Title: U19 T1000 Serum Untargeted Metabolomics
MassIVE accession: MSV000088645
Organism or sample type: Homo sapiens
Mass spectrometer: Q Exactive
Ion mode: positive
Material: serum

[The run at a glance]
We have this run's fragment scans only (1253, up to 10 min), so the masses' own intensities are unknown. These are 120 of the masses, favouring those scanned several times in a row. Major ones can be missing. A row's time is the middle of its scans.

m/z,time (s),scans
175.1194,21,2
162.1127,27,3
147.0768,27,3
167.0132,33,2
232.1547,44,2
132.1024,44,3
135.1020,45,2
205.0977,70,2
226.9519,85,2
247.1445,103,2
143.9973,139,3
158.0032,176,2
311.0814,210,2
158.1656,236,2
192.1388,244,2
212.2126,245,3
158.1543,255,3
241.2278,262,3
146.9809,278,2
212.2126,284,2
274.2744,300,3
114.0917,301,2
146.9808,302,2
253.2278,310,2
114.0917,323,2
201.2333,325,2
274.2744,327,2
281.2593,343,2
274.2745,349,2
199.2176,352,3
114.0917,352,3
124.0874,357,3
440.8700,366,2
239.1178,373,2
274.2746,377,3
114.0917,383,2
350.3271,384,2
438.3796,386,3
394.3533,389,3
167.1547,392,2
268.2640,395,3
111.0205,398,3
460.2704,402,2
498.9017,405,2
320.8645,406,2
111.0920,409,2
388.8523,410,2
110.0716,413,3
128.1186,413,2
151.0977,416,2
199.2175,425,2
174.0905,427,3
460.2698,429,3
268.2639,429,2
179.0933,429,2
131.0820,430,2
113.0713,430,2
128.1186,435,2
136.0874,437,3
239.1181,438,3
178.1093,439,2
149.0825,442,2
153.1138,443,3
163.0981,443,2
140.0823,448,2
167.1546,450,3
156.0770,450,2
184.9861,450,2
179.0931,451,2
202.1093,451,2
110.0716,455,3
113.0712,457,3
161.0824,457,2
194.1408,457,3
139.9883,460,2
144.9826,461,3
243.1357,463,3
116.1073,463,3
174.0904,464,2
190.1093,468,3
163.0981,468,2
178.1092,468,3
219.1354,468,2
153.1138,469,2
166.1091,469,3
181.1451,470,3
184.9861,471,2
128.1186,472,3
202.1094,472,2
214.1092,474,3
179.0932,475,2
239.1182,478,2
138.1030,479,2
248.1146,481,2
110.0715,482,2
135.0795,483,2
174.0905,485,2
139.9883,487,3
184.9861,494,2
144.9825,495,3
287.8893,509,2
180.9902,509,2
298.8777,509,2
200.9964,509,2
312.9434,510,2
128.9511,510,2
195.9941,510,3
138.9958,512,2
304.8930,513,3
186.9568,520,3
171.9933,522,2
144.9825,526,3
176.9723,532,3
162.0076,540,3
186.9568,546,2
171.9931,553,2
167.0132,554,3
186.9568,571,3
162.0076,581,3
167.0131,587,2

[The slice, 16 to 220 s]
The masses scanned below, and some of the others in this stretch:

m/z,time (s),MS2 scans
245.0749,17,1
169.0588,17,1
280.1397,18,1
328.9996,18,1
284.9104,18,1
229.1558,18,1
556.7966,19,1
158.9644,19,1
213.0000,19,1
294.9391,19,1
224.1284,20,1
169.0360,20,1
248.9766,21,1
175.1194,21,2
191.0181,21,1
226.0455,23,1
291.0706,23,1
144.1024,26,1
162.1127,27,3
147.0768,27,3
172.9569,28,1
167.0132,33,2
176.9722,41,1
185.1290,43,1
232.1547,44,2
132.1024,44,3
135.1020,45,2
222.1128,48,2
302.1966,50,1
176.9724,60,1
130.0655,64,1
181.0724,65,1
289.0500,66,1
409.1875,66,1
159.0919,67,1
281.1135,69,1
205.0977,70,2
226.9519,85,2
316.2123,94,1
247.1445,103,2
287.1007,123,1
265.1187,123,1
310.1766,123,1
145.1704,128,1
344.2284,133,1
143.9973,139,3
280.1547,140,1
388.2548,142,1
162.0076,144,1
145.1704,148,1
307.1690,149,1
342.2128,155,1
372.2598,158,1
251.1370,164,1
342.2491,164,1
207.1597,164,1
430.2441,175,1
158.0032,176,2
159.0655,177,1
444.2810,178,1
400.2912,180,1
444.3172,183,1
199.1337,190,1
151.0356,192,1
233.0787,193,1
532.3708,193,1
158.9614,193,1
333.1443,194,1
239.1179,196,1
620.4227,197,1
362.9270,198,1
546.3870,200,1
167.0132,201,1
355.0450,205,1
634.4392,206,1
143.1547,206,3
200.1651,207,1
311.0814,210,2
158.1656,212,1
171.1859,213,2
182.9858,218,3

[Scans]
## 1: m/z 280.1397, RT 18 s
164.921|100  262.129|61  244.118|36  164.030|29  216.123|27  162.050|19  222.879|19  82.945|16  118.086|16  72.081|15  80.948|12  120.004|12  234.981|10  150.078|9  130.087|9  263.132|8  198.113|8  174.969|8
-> Assigned ions: 262.129 C11H20NO6+, 244.118 C11H18NO5+. Ion C11H22NO7+, likely [M+H]+ of C11H21NO7; structure open. Much of the strong signal is not assigned to this ion.

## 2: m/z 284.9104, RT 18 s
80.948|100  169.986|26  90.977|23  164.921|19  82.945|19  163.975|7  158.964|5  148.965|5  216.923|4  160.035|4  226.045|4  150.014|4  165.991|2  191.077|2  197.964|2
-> Reads as inorganic or metal-containing ion.

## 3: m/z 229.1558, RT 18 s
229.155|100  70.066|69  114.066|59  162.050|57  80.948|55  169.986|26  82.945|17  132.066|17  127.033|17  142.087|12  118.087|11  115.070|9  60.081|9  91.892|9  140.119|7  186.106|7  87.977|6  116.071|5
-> Best ion formula, uncertain: C11H21N2O3+. This scan alone may not settle the call.

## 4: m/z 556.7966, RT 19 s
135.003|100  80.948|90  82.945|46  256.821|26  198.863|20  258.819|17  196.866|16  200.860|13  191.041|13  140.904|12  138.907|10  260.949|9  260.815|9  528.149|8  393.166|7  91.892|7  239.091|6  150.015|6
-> Reads as inorganic or metal-containing ion.

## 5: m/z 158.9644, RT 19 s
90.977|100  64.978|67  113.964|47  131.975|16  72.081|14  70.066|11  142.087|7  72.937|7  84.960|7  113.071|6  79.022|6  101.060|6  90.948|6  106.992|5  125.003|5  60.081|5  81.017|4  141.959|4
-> Reads as salt cluster ion. This scan alone may not settle the call.

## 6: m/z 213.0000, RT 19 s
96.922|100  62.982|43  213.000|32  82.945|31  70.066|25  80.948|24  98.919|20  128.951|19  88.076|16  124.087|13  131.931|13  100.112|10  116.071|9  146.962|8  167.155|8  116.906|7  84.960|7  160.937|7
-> Reads as inorganic or metal-containing ion.

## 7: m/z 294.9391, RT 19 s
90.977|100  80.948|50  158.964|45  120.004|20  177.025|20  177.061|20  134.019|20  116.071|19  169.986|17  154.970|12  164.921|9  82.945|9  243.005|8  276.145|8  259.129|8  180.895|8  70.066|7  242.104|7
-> Reads as salt cluster ion.

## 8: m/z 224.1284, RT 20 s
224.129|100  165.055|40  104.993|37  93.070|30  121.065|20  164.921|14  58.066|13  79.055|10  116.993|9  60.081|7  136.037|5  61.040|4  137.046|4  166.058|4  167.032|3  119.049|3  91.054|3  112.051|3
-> Best ion formula, uncertain: C12H18NO3+.

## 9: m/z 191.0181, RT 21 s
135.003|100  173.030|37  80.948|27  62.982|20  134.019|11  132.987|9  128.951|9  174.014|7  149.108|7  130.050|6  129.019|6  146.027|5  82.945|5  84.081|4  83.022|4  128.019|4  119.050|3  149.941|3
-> [M+Na]+ of C5H4N4O3; best candidate, uncertain: Uric acid, O=c1[nH]c(=O)c2[nH]c(O)nc2[nH]1. Another ion of the same compound would help confirm this.

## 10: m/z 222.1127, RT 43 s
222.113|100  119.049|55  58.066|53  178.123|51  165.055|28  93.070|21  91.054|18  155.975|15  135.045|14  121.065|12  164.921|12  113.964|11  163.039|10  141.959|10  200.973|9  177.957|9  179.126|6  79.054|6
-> Fragments: 119.049 C8H7O+, 58.066 C3H8N+. Ion formula C12H16NO3+; adduct and structure open.

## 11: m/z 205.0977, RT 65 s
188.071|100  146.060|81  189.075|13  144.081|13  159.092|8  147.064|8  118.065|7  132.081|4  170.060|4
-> Tryptophan, C11H12N2O2, [M+H]+, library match (level 2). SMILES NC(Cc1c[nH]c2ccccc12)C(=O)O Could also be O=C(O)CNCc1c[nH]c2ccccc12. (Organoheterocyclic compounds / Indoles and derivatives)

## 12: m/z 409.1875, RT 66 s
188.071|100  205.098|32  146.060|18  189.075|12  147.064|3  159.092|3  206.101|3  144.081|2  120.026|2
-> Elutes with scan 11, and together they fit one molecule, C11H12N2O2, as [M+H]+ there and [2M+H]+ here. So this ion is probably C22H25N4O4+.

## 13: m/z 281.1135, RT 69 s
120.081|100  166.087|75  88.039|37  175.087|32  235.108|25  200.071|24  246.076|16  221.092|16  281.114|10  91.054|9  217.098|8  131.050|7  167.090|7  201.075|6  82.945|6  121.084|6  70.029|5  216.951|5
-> Marker ions: 120.081 phenylalanine immonium. Putatively Asp-Phe (C13H16N2O5, [M+H]+): NC(CC(=O)O)C(O)=NC(Cc1ccccc1)C(=O)O

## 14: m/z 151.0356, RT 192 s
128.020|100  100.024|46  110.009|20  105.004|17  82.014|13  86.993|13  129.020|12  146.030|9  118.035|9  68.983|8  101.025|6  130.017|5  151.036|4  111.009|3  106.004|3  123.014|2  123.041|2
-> Probably not a sample metabolite as such: magnesium adduct ion, MgC5H7N2O2+.

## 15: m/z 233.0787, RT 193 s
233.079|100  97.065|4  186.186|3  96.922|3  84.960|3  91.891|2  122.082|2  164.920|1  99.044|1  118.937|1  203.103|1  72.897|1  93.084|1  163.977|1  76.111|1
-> Ion formula C11H14NaO4+; adduct and structure open. This scan alone may not settle the call.

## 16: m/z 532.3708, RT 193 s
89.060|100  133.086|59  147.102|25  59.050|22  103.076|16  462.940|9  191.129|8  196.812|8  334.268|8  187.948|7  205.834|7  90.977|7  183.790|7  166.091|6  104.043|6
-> Ion C24H54NO11+, likely [M+NH4]+ of C24H50O11; structure open.
Structure candidates for C24H50O11 [M+NH4]+, most likely first: 17% COCCOCCOCCOCCOCCOCCOCCOCCOCCOCCOC(C)C; 83% none of these

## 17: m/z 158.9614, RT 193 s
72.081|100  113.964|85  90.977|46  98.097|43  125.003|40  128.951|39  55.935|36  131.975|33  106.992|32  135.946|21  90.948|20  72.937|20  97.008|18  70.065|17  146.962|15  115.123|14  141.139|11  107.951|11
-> Reads as salt cluster ion.

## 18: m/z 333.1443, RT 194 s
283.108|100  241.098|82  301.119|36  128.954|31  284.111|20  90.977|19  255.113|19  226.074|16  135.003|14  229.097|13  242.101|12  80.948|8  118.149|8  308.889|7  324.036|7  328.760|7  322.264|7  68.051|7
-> Ion C17H21N2O5+, likely [M+H]+ of C17H20N2O5; structure open. This scan alone may not settle the call.

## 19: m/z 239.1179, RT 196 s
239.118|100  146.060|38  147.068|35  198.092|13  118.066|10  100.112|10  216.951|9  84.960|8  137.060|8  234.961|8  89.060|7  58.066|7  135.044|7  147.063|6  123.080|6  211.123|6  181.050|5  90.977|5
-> Best ion formula, uncertain: C15H15N2O+. This scan alone may not settle the call.

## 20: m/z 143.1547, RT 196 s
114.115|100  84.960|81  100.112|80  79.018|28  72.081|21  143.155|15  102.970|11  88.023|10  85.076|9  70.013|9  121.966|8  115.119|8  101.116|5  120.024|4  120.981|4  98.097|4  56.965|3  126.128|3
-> Ion C8H19N2+, likely [M+H]+ of C8H18N2; structure open.

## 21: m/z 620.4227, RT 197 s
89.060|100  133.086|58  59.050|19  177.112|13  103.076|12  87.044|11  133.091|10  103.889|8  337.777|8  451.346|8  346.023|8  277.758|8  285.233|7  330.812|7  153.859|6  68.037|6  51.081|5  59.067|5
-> Assigned ions: 133.086 C6H13O3+, 89.060 C4H9O2+. Ion C28H62NO13+, likely [M+NH4]+ of C28H58O13; structure open. Class: Organooxygen compounds.
Structure candidates for C28H58O13 [M+NH4]+, most likely first: 10% COCCOCCOCCOCCOCCOCCOCCOCCOCCOCCOCCOCCOC(C)C; 90% none of these

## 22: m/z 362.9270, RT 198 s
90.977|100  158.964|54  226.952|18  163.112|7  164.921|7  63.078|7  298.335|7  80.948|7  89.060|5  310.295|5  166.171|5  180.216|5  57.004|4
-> Reads as salt cluster ion.

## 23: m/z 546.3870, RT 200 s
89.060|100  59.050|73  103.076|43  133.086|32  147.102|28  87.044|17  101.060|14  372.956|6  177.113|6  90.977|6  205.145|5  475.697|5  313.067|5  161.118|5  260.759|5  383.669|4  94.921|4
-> Best ion formula, uncertain: C25H56NO11+. Class: Organooxygen compounds.
Structure candidates for C25H52O11 [M+NH4]+, most likely first: 24% CCCCOCCOCCOCCOCCOCCOCCOCCOCCOCCOCCOC; 76% none of these

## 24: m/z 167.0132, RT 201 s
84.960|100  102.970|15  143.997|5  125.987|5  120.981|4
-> Reads as inorganic or metal-containing ion.

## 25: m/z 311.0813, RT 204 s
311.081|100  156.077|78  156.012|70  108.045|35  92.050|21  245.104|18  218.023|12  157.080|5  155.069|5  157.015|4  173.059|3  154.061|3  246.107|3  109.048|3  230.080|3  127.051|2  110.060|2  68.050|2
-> C12H14N4O4S, seen as [M+H]+. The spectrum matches Sulfadimethoxine, c1(OC)nc(NS(=O)(=O)c2ccc(N)cc2)cc(OC)n1 (MSI level 2). The spectrum does not separate it from Sulfadoxine (COc1ncnc(NS(=O)(=O)c2ccc(N)cc2)c1OC).

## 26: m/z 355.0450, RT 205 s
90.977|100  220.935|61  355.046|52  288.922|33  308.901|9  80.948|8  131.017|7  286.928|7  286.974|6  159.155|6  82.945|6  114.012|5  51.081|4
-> Comes out with scan 25, and together they fit one molecule, C12H14N4O4S, as [M+H]+ there and [M+2Na-H]+ here. Without that clue: Reads as inorganic or metal-containing ion.

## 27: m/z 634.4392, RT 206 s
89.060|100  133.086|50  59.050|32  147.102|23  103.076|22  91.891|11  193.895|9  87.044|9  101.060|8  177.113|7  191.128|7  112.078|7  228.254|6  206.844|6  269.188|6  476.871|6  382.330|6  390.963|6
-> Ion C29H64NO13+, likely [M+NH4]+ of C29H60O13; structure open. Class: Organooxygen compounds.
Structure candidates for C29H60O13 [M+NH4]+, most likely first: 13% CCCCOCCOCCOCCOCCOCCOCCOCCOCCOCCOCCOCCOCCOC; 87% none of these

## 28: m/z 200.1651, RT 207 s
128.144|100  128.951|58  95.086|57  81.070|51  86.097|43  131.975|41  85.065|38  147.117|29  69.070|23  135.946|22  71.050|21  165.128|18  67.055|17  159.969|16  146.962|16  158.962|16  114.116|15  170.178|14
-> Ion formula C11H22NO2+; adduct and structure open. This scan alone may not settle the call.

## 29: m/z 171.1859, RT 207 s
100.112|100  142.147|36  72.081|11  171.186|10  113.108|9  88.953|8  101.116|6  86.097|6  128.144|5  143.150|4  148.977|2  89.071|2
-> Ion C10H23N2+, likely [M+H]+ of C10H22N2; structure open.
Structure candidates for C10H22N2 [M+H]+, most likely first: 17% N,N,N',N'-tetraethylethene-1,2-diamine, CCN(C=CN(CC)CC)CC; 83% none of these

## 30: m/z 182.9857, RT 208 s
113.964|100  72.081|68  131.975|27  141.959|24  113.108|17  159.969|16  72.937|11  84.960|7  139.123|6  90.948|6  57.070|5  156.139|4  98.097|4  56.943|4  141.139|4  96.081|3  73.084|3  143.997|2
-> Probably not a sample metabolite as such: iron adduct ion, FeC5H7N2O2+.

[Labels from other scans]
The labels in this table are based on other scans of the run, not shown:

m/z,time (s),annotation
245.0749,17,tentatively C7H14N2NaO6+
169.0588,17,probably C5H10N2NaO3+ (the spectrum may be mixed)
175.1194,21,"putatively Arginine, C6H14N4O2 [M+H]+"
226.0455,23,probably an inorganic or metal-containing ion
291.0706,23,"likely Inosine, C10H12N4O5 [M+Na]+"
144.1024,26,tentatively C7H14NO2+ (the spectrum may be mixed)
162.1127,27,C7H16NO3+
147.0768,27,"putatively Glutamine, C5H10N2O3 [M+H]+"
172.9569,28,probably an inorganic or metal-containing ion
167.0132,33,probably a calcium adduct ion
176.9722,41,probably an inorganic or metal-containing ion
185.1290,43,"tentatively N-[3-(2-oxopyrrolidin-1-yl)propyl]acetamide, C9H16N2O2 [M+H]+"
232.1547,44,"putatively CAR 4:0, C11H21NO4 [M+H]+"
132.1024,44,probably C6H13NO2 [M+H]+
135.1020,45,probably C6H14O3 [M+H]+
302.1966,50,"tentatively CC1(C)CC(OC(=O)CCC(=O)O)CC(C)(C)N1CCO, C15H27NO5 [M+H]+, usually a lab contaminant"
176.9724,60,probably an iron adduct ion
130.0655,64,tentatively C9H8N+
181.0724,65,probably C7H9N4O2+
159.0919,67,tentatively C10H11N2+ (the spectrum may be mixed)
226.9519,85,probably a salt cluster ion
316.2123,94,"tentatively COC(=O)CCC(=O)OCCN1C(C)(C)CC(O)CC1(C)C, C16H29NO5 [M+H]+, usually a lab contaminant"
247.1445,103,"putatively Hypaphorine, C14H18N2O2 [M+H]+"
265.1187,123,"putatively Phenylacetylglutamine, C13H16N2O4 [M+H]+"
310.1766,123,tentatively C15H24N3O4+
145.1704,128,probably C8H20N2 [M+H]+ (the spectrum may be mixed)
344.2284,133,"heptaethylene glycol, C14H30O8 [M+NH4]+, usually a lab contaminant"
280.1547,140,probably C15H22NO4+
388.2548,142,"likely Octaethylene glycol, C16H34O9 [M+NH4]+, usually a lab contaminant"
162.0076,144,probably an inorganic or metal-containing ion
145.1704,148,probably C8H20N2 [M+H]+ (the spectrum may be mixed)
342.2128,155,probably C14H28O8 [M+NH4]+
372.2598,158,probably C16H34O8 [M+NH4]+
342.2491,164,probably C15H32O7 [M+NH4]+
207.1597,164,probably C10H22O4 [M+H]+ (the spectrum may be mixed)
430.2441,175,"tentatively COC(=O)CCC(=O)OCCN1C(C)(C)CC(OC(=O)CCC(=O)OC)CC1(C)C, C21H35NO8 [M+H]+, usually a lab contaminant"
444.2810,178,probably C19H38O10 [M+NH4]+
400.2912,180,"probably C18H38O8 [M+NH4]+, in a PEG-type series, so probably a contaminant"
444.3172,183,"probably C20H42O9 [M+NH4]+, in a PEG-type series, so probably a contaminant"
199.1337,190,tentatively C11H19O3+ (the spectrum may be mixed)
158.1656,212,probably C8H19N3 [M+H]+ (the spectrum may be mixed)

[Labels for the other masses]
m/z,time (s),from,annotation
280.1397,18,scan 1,probably C11H21NO7 [M+H]+ (the spectrum may be mixed)
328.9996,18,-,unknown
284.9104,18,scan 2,probably an inorganic or metal-containing ion
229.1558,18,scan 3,tentatively C11H21N2O3+
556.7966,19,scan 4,probably an inorganic or metal-containing ion
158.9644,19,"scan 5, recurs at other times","probably a salt cluster ion (perhaps background, or a peak's tail)"
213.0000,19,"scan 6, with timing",probably [M+2Na-H]+ of the molecule that gives 191.0181 (tentatively Uric acid)
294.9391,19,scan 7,probably a salt cluster ion
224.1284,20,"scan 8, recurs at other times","tentatively C12H18NO3+ (perhaps background, or a peak's tail)"
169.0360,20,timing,probably [M+H]+ of the molecule that gives 191.0181 (tentatively Uric acid)
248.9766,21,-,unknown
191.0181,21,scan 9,"tentatively Uric acid, C5H4N4O3 [M+Na]+"
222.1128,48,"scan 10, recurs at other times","C12H16NO3+ (perhaps background, or a peak's tail)"
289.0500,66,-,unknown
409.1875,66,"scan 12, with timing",probably [2M+H]+ of the molecule that gives 205.0977 (putatively Tryptophan or an isomer)
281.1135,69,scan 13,"putatively Asp-Phe, C13H16N2O5 [M+H]+"
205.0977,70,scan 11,"putatively Tryptophan or an isomer, C11H12N2O2 [M+H]+"
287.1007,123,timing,probably [M+Na]+ of the molecule that gives 265.1187 (putatively Phenylacetylglutamine)
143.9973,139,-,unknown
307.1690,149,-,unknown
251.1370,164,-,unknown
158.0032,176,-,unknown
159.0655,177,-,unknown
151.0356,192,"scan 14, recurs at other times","probably a magnesium adduct ion (perhaps background, or a peak's tail)"
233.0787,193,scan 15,probably C11H14NaO4+
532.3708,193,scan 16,"probably C24H50O11 [M+NH4]+, in a PEG-type series, so probably a contaminant"
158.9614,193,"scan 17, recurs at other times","probably a salt cluster ion (perhaps background, or a peak's tail)"
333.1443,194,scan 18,probably C17H20N2O5 [M+H]+
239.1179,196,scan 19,tentatively C15H15N2O+
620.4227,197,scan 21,"probably C28H58O13 [M+NH4]+, in a PEG-type series, so probably a contaminant"
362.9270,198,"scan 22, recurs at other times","probably a salt cluster ion (perhaps background, or a peak's tail)"
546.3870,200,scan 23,"tentatively C25H56NO11+, in a PEG-type series, so probably a contaminant"
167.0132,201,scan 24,probably an inorganic or metal-containing ion
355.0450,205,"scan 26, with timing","probably [M+2Na-H]+ of the molecule that gives 311.0814 (putatively Sulfadimethoxine or an isomer), often an added standard"
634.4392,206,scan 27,"probably C29H60O13 [M+NH4]+, in a PEG-type series, so probably a contaminant"
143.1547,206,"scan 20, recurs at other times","probably C8H18N2 [M+H]+ (perhaps background, or a peak's tail)"
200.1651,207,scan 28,probably C11H22NO2+
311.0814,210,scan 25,"putatively Sulfadimethoxine or an isomer, C12H14N4O4S [M+H]+, often an added standard"
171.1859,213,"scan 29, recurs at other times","probably C10H22N2 [M+H]+ (perhaps background, or a peak's tail)"
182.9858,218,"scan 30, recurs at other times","probably an iron adduct ion (perhaps background, or a peak's tail)"

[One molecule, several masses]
- At 21 s, 3 masses probably come from one molecule, tentatively Uric acid (C5H4N4O3): 191.0181 [M+Na]+, 169.0360 [M+H]+ and 213.0000 [M+2Na-H]+.
- At 70 s, 2 masses probably come from one molecule, putatively Tryptophan or an isomer (C11H12N2O2): 205.0977 [M+H]+ and 409.1875 [2M+H]+.
- At 123 s, 2 masses probably come from one molecule, putatively Phenylacetylglutamine (C13H16N2O4): 265.1187 [M+H]+ and 287.1007 [M+Na]+.
- At 210 s, 2 masses probably come from one molecule, putatively Sulfadimethoxine or an isomer (C12H14N4O4S), often an added standard: 311.0814 [M+H]+ and 355.0450 [M+2Na-H]+.